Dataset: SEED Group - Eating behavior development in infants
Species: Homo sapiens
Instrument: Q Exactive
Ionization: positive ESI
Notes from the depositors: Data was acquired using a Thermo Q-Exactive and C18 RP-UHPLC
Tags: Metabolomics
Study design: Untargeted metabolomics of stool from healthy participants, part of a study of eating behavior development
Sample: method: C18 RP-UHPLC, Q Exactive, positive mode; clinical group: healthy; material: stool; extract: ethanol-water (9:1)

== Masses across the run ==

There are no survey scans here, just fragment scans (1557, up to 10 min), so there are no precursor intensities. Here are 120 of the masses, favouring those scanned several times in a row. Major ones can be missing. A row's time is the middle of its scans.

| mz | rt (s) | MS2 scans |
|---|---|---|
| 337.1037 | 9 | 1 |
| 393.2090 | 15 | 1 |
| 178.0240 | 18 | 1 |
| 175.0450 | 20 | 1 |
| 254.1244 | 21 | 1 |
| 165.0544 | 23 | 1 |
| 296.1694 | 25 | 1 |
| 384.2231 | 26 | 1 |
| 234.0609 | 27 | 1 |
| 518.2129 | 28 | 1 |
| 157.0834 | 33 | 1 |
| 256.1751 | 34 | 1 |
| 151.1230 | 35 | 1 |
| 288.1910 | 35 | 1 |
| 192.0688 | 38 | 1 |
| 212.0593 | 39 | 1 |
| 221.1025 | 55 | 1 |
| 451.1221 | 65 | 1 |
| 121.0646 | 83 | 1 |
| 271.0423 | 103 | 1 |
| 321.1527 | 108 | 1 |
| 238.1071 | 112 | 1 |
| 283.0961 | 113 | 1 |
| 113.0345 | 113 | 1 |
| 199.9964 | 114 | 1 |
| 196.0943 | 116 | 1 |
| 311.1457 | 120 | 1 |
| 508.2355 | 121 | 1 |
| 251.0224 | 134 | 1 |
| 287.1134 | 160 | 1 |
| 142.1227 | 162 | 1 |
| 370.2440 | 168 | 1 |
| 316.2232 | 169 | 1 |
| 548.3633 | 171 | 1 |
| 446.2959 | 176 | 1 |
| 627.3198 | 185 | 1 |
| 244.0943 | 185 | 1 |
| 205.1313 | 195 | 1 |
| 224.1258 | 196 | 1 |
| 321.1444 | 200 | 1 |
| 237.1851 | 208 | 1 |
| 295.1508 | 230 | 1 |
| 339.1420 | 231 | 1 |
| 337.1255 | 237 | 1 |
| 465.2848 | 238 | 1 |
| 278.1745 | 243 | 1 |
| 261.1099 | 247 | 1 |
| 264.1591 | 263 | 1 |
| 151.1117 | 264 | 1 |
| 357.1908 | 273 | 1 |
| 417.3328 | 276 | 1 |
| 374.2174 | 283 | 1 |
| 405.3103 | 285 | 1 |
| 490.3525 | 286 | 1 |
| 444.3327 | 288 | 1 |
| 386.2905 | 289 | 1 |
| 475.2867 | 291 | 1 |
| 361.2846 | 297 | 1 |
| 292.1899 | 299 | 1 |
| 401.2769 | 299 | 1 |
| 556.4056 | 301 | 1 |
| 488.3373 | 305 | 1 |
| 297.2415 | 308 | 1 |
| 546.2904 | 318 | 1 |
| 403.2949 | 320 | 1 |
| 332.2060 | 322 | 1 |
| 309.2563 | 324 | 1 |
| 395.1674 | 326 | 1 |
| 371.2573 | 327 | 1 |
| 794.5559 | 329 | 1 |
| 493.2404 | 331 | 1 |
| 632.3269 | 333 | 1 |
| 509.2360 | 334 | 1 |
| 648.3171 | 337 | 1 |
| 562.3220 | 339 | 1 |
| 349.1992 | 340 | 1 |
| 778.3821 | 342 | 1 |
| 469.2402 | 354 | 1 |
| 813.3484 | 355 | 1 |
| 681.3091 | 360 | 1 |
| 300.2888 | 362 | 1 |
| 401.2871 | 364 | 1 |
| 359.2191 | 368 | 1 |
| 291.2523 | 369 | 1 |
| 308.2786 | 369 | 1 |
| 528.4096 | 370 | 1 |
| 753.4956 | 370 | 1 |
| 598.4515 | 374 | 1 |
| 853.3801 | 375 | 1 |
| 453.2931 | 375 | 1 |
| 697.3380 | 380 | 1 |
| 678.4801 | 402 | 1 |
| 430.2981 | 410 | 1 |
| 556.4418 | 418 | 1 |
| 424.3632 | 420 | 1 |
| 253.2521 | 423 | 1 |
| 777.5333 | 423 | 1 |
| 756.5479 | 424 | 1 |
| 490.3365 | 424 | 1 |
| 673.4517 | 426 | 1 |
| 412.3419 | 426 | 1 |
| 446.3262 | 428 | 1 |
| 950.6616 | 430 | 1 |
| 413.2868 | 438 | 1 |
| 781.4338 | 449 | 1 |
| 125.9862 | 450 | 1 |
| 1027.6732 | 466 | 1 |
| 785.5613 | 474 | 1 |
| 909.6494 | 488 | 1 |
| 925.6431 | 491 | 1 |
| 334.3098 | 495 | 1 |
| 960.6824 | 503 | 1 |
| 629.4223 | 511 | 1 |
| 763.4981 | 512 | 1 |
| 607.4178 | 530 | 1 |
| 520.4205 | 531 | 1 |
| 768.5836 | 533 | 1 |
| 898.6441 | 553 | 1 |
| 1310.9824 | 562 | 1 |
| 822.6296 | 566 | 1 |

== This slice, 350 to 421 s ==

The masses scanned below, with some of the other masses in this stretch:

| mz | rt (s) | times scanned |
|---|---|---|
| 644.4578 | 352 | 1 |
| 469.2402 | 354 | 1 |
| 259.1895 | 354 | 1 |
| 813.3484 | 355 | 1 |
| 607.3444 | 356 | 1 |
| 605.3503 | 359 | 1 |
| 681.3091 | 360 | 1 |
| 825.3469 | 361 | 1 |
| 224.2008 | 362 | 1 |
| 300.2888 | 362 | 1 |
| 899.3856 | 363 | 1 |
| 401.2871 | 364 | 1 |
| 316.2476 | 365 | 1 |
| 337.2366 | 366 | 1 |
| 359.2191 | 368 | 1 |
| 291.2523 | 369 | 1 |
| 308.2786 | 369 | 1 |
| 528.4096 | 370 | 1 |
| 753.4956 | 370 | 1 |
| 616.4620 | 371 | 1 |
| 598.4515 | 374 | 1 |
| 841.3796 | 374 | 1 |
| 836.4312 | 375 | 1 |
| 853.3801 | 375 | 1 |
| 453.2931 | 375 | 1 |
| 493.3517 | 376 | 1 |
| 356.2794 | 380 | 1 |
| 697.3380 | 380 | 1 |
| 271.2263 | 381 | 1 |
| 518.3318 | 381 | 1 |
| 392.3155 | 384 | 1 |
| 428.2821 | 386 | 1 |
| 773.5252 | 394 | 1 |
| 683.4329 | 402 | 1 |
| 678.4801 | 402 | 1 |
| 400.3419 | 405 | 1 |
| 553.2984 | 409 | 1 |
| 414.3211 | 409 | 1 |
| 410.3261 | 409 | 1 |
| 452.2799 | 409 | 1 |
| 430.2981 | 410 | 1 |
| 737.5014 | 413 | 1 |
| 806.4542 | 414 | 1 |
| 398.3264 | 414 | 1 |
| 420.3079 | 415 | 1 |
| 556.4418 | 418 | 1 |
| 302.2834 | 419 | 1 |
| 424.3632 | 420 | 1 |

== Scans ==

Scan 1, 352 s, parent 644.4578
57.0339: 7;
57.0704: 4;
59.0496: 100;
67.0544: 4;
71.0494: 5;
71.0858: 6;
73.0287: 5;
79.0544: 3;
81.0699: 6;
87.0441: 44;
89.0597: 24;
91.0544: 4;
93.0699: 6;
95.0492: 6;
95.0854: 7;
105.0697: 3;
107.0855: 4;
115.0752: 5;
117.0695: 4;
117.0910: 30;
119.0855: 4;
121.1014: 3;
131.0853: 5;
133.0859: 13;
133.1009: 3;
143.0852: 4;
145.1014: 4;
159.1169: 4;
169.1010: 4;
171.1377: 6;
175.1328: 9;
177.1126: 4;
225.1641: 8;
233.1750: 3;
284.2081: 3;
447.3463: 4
Likely formula C31H62O12 ([M+NH4]+, ion C31H66NO12+). (p = 0.93).
Peaks:
- 225.1641 C17H21+
- 175.1328 C9H19O3+
- 171.1377 C10H19O2+
- 159.1169 C12H15+
- 145.1014 C11H13+
- 131.0853 C10H11+
- 117.0910 C6H13O2+
- 115.0752 C6H11O2+
- 95.0854 C7H11+
- 95.0492 C6H7O+
- 93.0699 C7H9+
- 91.0544 C7H7+
- 89.0597 C4H9O2+
- 87.0441 C4H7O2+
- 81.0699 C6H9+
- 73.0287 C3H5O2+
- 71.0858 C5H11+
- 71.0494 C4H7O+
- 59.0496 C3H7O+
- 57.0704 C4H9+
- 57.0339 C3H5O+

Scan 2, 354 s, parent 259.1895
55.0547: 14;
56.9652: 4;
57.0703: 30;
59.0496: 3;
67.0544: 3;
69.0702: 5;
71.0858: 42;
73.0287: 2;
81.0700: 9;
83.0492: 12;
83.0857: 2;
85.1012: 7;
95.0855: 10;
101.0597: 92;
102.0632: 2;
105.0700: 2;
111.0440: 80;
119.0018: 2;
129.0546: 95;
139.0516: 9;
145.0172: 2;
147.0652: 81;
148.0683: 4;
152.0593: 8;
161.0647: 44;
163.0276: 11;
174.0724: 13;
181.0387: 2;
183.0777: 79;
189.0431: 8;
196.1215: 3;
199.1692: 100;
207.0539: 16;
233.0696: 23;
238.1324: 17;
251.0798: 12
Likely formula C14H26O4 ([M+H]+, ion C14H27O4+). (p = 0.96).
Peaks:
- 199.1692 C12H23O2+ loss of C2H4O2
- 147.0652 C6H11O4+ loss of C8H16
- 129.0546 C6H9O3+ loss of C8H18O
- 111.0440 C6H7O2+
- 101.0597 C5H9O2+ loss of C9H18O2
- 95.0855 C7H11+ loss of C7H16O4
- 85.1012 C6H13+ loss of C8H14O4
- 83.0492 C5H7O+ loss of C9H20O3
- 81.0700 C6H9+ loss of C8H18O4
- 71.0858 C5H11+ loss of C9H16O4
- 69.0702 C5H9+ loss of C9H18O4
- 57.0703 C4H9+
- 55.0547 C4H7+

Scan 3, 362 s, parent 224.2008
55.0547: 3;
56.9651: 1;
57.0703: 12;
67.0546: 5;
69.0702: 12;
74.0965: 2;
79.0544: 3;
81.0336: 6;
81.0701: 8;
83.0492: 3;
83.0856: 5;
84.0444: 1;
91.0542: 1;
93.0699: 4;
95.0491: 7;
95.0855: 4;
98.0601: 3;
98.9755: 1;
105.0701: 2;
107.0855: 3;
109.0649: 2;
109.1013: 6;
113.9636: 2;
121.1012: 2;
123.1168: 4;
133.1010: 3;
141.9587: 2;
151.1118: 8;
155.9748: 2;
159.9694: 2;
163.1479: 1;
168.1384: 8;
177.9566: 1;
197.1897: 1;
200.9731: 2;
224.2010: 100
Level 3: C14H25NO | [M+H]+ | Pellitorine or isomer | CCCCCC=CC=CC(=O)NCC(C)C.
Peaks:
- 224.2010 C14H26NO+ (precursor)
- 168.1384 C10H18NO+ loss of C4H8
- 151.1118 C10H15O+ loss of C4H11N
- 123.1168 C9H15+ loss of C5H11NO
- 109.1013 C8H13+ loss of C6H13NO
- 109.0649 C7H9O+ loss of C7H17N
- 98.0601 C5H8NO+ loss of C9H18
- 95.0491 C6H7O+ loss of C8H19N
- 93.0699 C7H9+ loss of C7H17NO
- 84.0444 C4H6NO+ loss of C10H20
- 83.0856 C6H11+ loss of C8H15NO
- 83.0492 C5H7O+ loss of C9H19N
- 81.0701 C6H9+ loss of C8H17NO
- 81.0336 C5H5O+ loss of C9H21N
- 79.0544 C6H7+ loss of C8H19NO
- 74.0965 C4H12N+ loss of C10H14O
- 69.0702 C5H9+ loss of C9H17NO
- 67.0546 C5H7+ loss of C9H19NO
- 57.0703 C4H9+ loss of C10H17NO
- 55.0547 C4H7+ loss of C10H19NO

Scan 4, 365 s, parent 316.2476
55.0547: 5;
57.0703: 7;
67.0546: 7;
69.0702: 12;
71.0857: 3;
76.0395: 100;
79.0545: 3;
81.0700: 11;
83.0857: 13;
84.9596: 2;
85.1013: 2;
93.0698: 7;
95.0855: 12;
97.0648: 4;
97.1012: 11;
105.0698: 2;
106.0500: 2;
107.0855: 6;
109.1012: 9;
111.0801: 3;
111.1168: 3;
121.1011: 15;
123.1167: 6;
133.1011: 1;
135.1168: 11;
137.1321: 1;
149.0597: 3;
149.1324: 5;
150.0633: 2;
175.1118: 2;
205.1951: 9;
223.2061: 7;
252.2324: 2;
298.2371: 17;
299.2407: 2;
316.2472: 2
Level 3: related to the [M+H]+ ion of 3-hydroxytetradecanoyl glycine, CCCCCCCCCCCC(O)CC(=O)NCC(=O)O, with +CH2 (+14.0157 Da). That gives C17H33NO4 ([M+H]+). Probably one more CH2 (methylated form or homolog); the site is not known.
Peaks:
- 316.2472 C17H34NO4+ (precursor)
- 298.2371 C17H32NO3+ loss of H2O
- 252.2324 C16H30NO+ loss of CH2O2 + H2O
- 223.2061 C15H27O+ loss of C2H7NO3
- 205.1951 C15H25+
- 149.1324 C11H17+
- 137.1321 C10H17+ loss of C7H17NO4
- 135.1168 C10H15+
- 123.1167 C9H15+ loss of C8H19NO4
- 121.1011 C9H13+
- 111.1168 C8H15+
- 111.0801 C7H11O+
- 109.1012 C8H13+
- 107.0855 C8H11+
- 97.1012 C7H13+
- 97.0648 C6H9O+
- 95.0855 C7H11+
- 93.0698 C7H9+
- 85.1013 C6H13+
- 83.0857 C6H11+
- 81.0700 C6H9+
- 79.0545 C6H7+
- 76.0395 C2H6NO2+
- 71.0857 C5H11+
- 69.0702 C5H9+
- 67.0546 C5H7+
- 57.0703 C4H9+
- 55.0547 C4H7+

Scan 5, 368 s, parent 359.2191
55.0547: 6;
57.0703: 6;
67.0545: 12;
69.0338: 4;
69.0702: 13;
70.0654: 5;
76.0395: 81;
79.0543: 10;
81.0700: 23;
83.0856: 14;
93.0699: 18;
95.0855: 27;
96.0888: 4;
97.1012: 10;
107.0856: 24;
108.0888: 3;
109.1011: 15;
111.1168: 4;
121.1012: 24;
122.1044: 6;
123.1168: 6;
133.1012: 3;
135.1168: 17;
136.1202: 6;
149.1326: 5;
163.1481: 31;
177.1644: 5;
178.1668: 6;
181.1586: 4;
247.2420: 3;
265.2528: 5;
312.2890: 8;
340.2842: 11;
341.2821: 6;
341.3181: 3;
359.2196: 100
Ion formula probably C20H32NaO4+. (p = 0.59).
Peaks:
- 359.2196 C20H32NaO4+ (precursor)
- 247.2420 C18H31+ loss of C2HNaO4
- 181.1586 C12H21O+ loss of C8H11NaO3
- 177.1644 C13H21+ loss of C7H11NaO4
- 163.1481 C12H19+ loss of C8H13NaO4
- 149.1326 C11H17+
- 135.1168 C10H15+
- 123.1168 C9H15+
- 121.1012 C9H13+
- 111.1168 C8H15+
- 109.1011 C8H13+
- 107.0856 C8H11+
- 97.1012 C7H13+
- 95.0855 C7H11+
- 93.0699 C7H9+
- 83.0856 C6H11+
- 81.0700 C6H9+
- 79.0543 C6H7+
- 69.0702 C5H9+
- 69.0338 C4H5O+
- 67.0545 C5H7+
- 57.0703 C4H9+
- 55.0547 C4H7+

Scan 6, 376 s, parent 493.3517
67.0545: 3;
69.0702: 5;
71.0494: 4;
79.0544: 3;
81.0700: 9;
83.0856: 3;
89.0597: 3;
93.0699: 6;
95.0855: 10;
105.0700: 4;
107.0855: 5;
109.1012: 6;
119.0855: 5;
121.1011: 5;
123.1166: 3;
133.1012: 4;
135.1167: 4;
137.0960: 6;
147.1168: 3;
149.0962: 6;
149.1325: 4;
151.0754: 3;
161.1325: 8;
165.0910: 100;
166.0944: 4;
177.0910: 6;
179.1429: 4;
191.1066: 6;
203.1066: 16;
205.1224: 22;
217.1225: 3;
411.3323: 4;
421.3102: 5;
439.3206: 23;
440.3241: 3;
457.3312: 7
Ion formula C29H49O6+; adduct and structure open. (p = 0.98).
Peaks:
- 457.3312 C29H45O4+ loss of 2 H2O
- 439.3206 C29H43O3+ loss of 3 H2O
- 421.3102 C29H41O2+
- 205.1224 C13H17O2+
- 203.1066 C13H15O2+
- 191.1066 C12H15O2+
- 177.0910 C11H13O2+
- 165.0910 C10H13O2+
- 161.1325 C12H17+
- 149.0962 C10H13O+
- 137.0960 C9H13O+
- 135.1167 C10H15+
- 121.1011 C9H13+
- 119.0855 C9H11+
- 109.1012 C8H13+
- 107.0855 C8H11+
- 95.0855 C7H11+
- 93.0699 C7H9+
- 81.0700 C6H9+
- 69.0702 C5H9+

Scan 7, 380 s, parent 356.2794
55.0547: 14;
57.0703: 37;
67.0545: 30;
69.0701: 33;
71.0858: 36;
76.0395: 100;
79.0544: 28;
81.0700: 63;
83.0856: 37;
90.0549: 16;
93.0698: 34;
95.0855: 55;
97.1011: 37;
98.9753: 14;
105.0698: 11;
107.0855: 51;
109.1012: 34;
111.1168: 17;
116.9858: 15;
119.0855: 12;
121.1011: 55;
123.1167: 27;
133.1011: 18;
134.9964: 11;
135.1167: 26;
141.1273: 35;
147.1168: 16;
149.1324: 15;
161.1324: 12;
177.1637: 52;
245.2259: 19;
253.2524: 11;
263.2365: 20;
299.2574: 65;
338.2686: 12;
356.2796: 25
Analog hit: FA 18:1 amide of glycine | [M+H]+ | delta +15.9949 | +O. Ion C20H38NO4+, neutral C20H37NO4. The scaffold is a hypothesis.
Peaks:
- 356.2796 C20H38NO4+ (precursor)
- 299.2574 C18H35O3+ loss of C2H3NO
- 263.2365 C18H31O+ loss of C2H7NO3
- 149.1324 C11H17+
- 141.1273 C9H17O+
- 135.1167 C10H15+
- 123.1167 C9H15+
- 121.1011 C9H13+
- 111.1168 C8H15+
- 109.1012 C8H13+
- 107.0855 C8H11+
- 97.1011 C7H13+
- 95.0855 C7H11+
- 93.0698 C7H9+
- 90.0549 C3H8NO2+
- 83.0856 C6H11+
- 81.0700 C6H9+
- 79.0544 C6H7+
- 76.0395 C2H6NO2+
- 71.0858 C5H11+
- 69.0701 C5H9+
- 67.0545 C5H7+
- 57.0703 C4H9+
- 55.0547 C4H7+

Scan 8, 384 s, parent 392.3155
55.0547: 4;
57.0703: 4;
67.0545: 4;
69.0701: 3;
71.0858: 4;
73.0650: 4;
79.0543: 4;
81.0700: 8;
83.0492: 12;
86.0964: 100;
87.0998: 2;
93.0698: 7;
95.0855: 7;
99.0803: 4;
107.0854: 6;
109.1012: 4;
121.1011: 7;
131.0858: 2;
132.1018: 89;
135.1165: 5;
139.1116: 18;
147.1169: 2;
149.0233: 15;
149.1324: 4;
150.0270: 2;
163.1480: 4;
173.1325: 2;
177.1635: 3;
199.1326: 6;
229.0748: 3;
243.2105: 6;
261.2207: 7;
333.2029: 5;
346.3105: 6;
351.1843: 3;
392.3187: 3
Level 3: C24H41NO3 | [M+H]+ | FA 18:3 amide of leucine or isomer.
Peaks:
- 392.3187 C24H42NO3+ (precursor)
- 346.3105 C23H40NO+ loss of CH2O2
- 261.2207 C18H29O+ loss of C6H13NO2
- 243.2105 C18H27+ loss of C6H15NO3
- 177.1635 C13H21+
- 173.1325 C13H17+
- 163.1480 C12H19+
- 149.1324 C11H17+
- 149.0233 C8H5O3+
- 147.1169 C11H15+
- 135.1165 C10H15+
- 132.1018 C6H14NO2+
- 131.0858 C10H11+
- 121.1011 C9H13+
- 109.1012 C8H13+
- 107.0854 C8H11+
- 95.0855 C7H11+
- 93.0698 C7H9+
- 86.0964 C5H12N+
- 81.0700 C6H9+
- 79.0543 C6H7+

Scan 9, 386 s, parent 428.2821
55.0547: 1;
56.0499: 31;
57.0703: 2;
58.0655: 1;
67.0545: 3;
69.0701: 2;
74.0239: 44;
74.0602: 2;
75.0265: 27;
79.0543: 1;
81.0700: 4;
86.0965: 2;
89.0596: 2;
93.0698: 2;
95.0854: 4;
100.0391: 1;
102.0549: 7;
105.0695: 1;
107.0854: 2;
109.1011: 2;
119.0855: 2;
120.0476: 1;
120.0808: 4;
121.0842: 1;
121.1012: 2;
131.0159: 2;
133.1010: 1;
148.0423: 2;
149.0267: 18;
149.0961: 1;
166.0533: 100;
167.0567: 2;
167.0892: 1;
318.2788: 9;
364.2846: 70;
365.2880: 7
Likely formula C23H41NO4S ([M+H]+, ion C23H42NO4S+). (p = 0.97). Class: Carboxylic acids and derivatives.
Peaks:
- 364.2846 C22H38NO3+ loss of CH4OS
- 318.2788 C21H36NO+ loss of C2H6O3S
- 166.0533 C5H12NO3S+
- 149.0267 C5H9O3S+
- 102.0549 C4H8NO2+
- 81.0700 C6H9+
- 75.0265 C3H7S+
- 74.0239 C2H4NO2+
- 56.0499 C3H6N+

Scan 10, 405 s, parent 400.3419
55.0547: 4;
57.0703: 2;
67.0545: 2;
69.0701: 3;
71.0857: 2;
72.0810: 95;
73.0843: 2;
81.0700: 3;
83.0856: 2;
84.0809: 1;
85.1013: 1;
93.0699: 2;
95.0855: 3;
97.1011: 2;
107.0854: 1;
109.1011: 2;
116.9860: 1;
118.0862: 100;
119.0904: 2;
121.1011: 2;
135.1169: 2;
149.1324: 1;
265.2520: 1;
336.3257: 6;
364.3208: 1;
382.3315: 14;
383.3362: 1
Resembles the [M+H]+ spectrum of 3-hydroxyheptadecanoyl valine (CCCCCCCCCCCCCCC(O)CC(=O)NC(C(=O)O)C(C)C, m/z 386.3265); the precursor differs by +CH2. Likely C23H45NO4, observed as [M+H]+. Suggests one more CH2 (methylated form or homolog).
Peaks:
- 382.3315 C23H44NO3+ loss of H2O
- 336.3257 C22H42NO+ loss of CH2O2 + H2O
- 265.2520 C18H33O+ loss of C5H13NO3
- 149.1324 C11H17+
- 135.1169 C10H15+
- 121.1011 C9H13+
- 118.0862 C5H12NO2+
- 109.1011 C8H13+
- 107.0854 C8H11+
- 97.1011 C7H13+
- 95.0855 C7H11+
- 93.0699 C7H9+
- 85.1013 C6H13+
- 84.0809 C5H10N+
- 83.0856 C6H11+
- 81.0700 C6H9+
- 72.0810 C4H10N+
- 71.0857 C5H11+
- 69.0701 C5H9+
- 67.0545 C5H7+
- 57.0703 C4H9+
- 55.0547 C4H7+

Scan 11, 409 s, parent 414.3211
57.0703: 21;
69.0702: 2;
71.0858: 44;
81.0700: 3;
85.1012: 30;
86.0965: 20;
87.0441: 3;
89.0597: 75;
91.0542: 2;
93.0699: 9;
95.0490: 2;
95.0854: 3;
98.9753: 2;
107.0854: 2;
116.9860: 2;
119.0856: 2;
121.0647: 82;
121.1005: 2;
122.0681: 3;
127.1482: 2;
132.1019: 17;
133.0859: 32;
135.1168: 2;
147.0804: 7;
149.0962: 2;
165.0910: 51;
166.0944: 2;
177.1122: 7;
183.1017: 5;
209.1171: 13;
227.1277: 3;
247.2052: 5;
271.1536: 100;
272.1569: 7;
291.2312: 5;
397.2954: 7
Ion formula C23H44NO5+; adduct and structure open. (p = 1.00).
Peaks:
- 397.2954 C23H41O5+ loss of NH3
- 271.1536 C14H23O5+ loss of C9H21N
- 209.1171 C12H17O3+
- 183.1017 C10H15O3+
- 165.0910 C10H13O2+
- 147.0804 C10H11O+
- 121.0647 C8H9O+
- 93.0699 C7H9+
- 85.1012 C6H13+
- 71.0858 C5H11+
- 57.0703 C4H9+

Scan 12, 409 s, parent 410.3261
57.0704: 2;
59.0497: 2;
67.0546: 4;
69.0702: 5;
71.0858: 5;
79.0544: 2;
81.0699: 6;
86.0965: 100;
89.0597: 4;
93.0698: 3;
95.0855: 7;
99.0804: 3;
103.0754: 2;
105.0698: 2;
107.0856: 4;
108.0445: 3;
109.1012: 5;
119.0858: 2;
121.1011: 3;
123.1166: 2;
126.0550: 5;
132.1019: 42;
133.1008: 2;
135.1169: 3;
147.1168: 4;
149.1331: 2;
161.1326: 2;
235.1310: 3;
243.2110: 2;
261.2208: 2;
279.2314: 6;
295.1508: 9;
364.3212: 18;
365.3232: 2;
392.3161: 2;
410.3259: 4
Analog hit: FA 16:2 amide of leucine | [M+H]+ | delta +44.0262 | +C2H4O. Likely C24H43NO4, observed as [M+H]+. The formula is firmer than the structure.
Peaks:
- 410.3259 C24H44NO4+ (precursor)
- 364.3212 C23H42NO2+ loss of CH2O2
- 279.2314 C18H31O2+ loss of C6H13NO2
- 261.2208 C18H29O+ loss of C6H15NO3
- 161.1326 C12H17+
- 149.1331 C11H17+
- 147.1168 C11H15+
- 135.1169 C10H15+
- 132.1019 C6H14NO2+
- 123.1166 C9H15+
- 121.1011 C9H13+
- 119.0858 C9H11+
- 109.1012 C8H13+
- 107.0856 C8H11+
- 105.0698 C8H9+
- 99.0804 C6H11O+
- 95.0855 C7H11+
- 93.0698 C7H9+
- 86.0965 C5H12N+
- 81.0699 C6H9+
- 79.0544 C6H7+
- 71.0858 C5H11+
- 69.0702 C5H9+
- 67.0546 C5H7+
- 57.0704 C4H9+

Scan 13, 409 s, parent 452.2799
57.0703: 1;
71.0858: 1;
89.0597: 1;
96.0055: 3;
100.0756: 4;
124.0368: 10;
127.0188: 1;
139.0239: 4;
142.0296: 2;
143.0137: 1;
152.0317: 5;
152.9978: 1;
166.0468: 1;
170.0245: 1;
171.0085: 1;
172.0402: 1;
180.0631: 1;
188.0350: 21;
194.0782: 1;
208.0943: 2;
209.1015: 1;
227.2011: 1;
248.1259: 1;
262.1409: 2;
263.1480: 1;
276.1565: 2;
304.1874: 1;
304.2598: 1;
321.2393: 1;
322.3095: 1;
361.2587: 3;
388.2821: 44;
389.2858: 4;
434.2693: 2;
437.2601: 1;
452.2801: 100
Likely formula C23H43NO4S ([M+Na]+, ion C23H43NNaO4S+). (p = 0.94). Class: Carboxylic acids and derivatives.
Peaks:
- 452.2801 C23H43NNaO4S+ (precursor)
- 434.2693 C23H41NNaO3S+ loss of H2O
- 388.2821 C22H39NNaO3+ loss of CH4OS
- 276.1565 C14H23NNaO3+ loss of C9H20OS
- 262.1409 C13H21NNaO3+ loss of C10H22OS
- 208.0943 C9H15NNaO3+
- 152.0317 C5H7NNaO3+
- 124.0368 C4H7NNaO2+
- 100.0756 C5H10NO+
- 96.0055 C2H3NNaO2+

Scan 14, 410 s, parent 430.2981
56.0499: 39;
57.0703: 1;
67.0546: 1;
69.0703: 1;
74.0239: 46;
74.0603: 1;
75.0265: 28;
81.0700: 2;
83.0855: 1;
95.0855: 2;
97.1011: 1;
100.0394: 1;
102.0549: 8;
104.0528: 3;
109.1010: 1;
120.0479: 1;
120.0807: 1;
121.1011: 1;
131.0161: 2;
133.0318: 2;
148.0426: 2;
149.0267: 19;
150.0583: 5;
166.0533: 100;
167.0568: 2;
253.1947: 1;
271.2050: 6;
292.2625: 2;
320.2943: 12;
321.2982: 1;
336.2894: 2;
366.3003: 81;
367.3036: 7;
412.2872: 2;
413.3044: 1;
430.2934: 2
Comes out with scan 13, and the two masses fit one molecule, C23H43NO4S, as [M+Na]+ there and [M+H]+ here. The ion is then C23H44NO4S+.
Peaks:
- 430.2934 C23H44NO4S+ (precursor)
- 366.3003 C22H40NO3+ loss of CH4OS
- 320.2943 C21H38NO+ loss of C2H6O3S
- 166.0533 C5H12NO3S+
- 150.0583 C5H12NO2S+
- 149.0267 C5H9O3S+
- 102.0549 C4H8NO2+
- 75.0265 C3H7S+
- 74.0239 C2H4NO2+
- 56.0499 C3H6N+

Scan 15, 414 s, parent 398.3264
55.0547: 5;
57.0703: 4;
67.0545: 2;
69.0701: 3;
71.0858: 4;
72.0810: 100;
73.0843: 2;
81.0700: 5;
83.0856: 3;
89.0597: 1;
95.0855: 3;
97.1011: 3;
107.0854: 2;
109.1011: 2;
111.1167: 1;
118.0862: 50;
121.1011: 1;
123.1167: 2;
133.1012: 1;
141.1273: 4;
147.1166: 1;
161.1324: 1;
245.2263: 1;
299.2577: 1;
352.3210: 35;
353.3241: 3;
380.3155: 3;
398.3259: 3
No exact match. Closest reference: FA 18:2 amide of norvaline ([M+H]+ 380.3159), shifted by +18.0106 (+H2O). Ion formula C23H44NO4+. Suggests water added: a hydrated form, or a less dehydrated ion of the same compound. The scaffold is a hypothesis.
Peaks:
- 398.3259 C23H44NO4+ (precursor)
- 380.3155 C23H42NO3+ loss of H2O
- 352.3210 C22H42NO2+ loss of CH2O2
- 161.1324 C12H17+
- 147.1166 C11H15+
- 141.1273 C9H17O+
- 123.1167 C9H15+
- 121.1011 C9H13+
- 118.0862 C5H12NO2+
- 109.1011 C8H13+
- 107.0854 C8H11+
- 97.1011 C7H13+
- 95.0855 C7H11+
- 83.0856 C6H11+
- 81.0700 C6H9+
- 72.0810 C4H10N+
- 71.0858 C5H11+
- 69.0701 C5H9+
- 67.0545 C5H7+
- 57.0703 C4H9+
- 55.0547 C4H7+

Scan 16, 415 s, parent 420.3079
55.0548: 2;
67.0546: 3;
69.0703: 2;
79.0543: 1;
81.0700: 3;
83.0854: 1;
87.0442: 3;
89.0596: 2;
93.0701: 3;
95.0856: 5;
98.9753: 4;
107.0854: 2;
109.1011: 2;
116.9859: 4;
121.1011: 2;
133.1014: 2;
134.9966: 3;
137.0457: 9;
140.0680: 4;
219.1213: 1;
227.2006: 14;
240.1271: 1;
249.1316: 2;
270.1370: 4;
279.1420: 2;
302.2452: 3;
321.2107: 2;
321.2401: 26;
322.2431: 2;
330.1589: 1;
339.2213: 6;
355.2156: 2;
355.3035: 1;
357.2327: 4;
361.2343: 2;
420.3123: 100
By mass alone: 137.0457 C5H5N4O+, 121.1011 C9H13+, 109.1011 C8H13+, 107.0854 C8H11+, 95.0856 C7H11+, 93.0701 C7H9+, 89.0596 C4H9O2+, 87.0442 C4H7O2+, 83.0854 C6H11+, 81.0700 C6H9+, 79.0543 C6H7+, 69.0703 C5H9+, 67.0546 C5H7+, 55.0548 C4H7+.

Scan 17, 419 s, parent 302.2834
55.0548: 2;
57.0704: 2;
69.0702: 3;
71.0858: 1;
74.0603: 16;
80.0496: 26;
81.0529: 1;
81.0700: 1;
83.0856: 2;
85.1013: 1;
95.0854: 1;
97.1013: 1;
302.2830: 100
Ion formula C21H36N+; adduct and structure open. (p = 0.97). Class: Pyridines and derivatives.
Peaks:
- 302.2830 C21H36N+ (precursor)
- 97.1013 C7H13+
- 83.0856 C6H11+
- 80.0496 C5H6N+
- 71.0858 C5H11+
- 69.0702 C5H9+
- 57.0704 C4H9+
- 55.0548 C4H7+
Possible structures for C21H36N [M]+ (probability):
- CCCCCCCCCCCCCCC=C[n+]1ccccc1 (in silico): 0.12
- other: 0.88

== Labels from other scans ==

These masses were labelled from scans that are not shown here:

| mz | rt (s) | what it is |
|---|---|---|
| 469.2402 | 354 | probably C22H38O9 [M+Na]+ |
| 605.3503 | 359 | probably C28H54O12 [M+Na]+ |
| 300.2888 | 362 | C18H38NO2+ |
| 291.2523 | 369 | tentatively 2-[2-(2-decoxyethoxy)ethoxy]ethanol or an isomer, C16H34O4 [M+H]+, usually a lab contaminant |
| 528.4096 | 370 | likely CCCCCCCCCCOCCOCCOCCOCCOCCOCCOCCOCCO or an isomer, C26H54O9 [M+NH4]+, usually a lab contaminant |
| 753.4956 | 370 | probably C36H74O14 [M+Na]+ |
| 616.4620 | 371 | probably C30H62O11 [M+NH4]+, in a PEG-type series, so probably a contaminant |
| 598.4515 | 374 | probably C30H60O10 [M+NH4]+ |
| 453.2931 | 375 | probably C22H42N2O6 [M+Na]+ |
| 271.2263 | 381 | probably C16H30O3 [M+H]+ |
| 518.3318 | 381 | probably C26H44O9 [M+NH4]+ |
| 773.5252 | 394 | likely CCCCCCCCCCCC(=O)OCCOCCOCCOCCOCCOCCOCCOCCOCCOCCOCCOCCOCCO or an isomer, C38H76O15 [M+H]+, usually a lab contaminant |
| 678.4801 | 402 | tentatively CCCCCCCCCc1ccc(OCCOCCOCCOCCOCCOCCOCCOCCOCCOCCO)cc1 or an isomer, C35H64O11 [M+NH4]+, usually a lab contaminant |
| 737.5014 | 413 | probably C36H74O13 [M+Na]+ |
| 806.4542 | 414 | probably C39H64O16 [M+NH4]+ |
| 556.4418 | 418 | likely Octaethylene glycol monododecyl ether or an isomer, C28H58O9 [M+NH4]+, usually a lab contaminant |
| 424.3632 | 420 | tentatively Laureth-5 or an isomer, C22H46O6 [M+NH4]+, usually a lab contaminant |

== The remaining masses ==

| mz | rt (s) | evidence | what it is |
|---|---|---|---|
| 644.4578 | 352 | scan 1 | probably C31H62O12 [M+NH4]+ |
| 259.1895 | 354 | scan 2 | probably C14H26O4 [M+H]+ |
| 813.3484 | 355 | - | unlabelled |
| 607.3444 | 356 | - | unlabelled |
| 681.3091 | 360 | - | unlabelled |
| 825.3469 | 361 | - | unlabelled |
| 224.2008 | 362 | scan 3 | tentatively Pellitorine or an isomer, C14H25NO [M+H]+ |
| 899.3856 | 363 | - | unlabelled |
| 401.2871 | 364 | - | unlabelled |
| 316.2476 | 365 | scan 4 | probably C17H33NO4 [M+H]+ |
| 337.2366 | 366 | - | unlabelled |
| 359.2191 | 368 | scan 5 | tentatively C20H32NaO4+ |
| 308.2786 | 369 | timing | probably [M+NH4]+ of the molecule that gives 291.2523 (tentatively 2-[2-(2-decoxyethoxy)ethoxy]ethanol or an isomer), usually a lab contaminant |
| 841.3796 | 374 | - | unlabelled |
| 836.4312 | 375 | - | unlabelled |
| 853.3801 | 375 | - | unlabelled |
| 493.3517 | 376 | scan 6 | C29H49O6+ |
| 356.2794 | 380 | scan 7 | probably C20H37NO4 [M+H]+ |
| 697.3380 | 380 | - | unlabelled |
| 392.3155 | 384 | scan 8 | tentatively FA 18:3 amide of leucine or an isomer, C24H41NO3 [M+H]+ |
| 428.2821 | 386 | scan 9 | probably C23H41NO4S [M+H]+ |
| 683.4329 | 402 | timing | probably [M+Na]+ of the molecule that gives 678.4801 (C35H64O11), usually a lab contaminant |
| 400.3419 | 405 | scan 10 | probably C23H45NO4 [M+H]+ |
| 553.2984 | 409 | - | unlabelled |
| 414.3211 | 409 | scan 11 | C23H44NO5+, in a PEG-type series, so probably a contaminant |
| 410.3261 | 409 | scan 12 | probably C24H43NO4 [M+H]+ |
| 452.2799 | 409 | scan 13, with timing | probably [M+Na]+ of the molecule that gives 430.2981 (C23H43NO4S) |
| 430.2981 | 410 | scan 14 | probably C23H43NO4S [M+H]+ |
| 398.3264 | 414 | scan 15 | C23H44NO4+ |
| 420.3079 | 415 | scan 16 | unlabelled |
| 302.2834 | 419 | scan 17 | C21H36N+ |

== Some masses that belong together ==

- At 369 s, 2 masses probably come from one molecule, tentatively 2-[2-(2-decoxyethoxy)ethoxy]ethanol or an isomer (C16H34O4), usually a lab contaminant: 291.2523 [M+H]+ and 308.2786 [M+NH4]+.
- At 402 s, 2 masses probably come from one molecule, tentatively CCCCCCCCCc1ccc(OCCOCCOCCOCCOCCOCCOCCOCCOCCOCCO)cc1 or an isomer (C35H64O11), usually a lab contaminant: 678.4801 [M+NH4]+ and 683.4329 [M+Na]+.
- At 410 s, 2 masses probably come from one molecule, C23H43NO4S: 430.2981 [M+H]+ and 452.2799 [M+Na]+.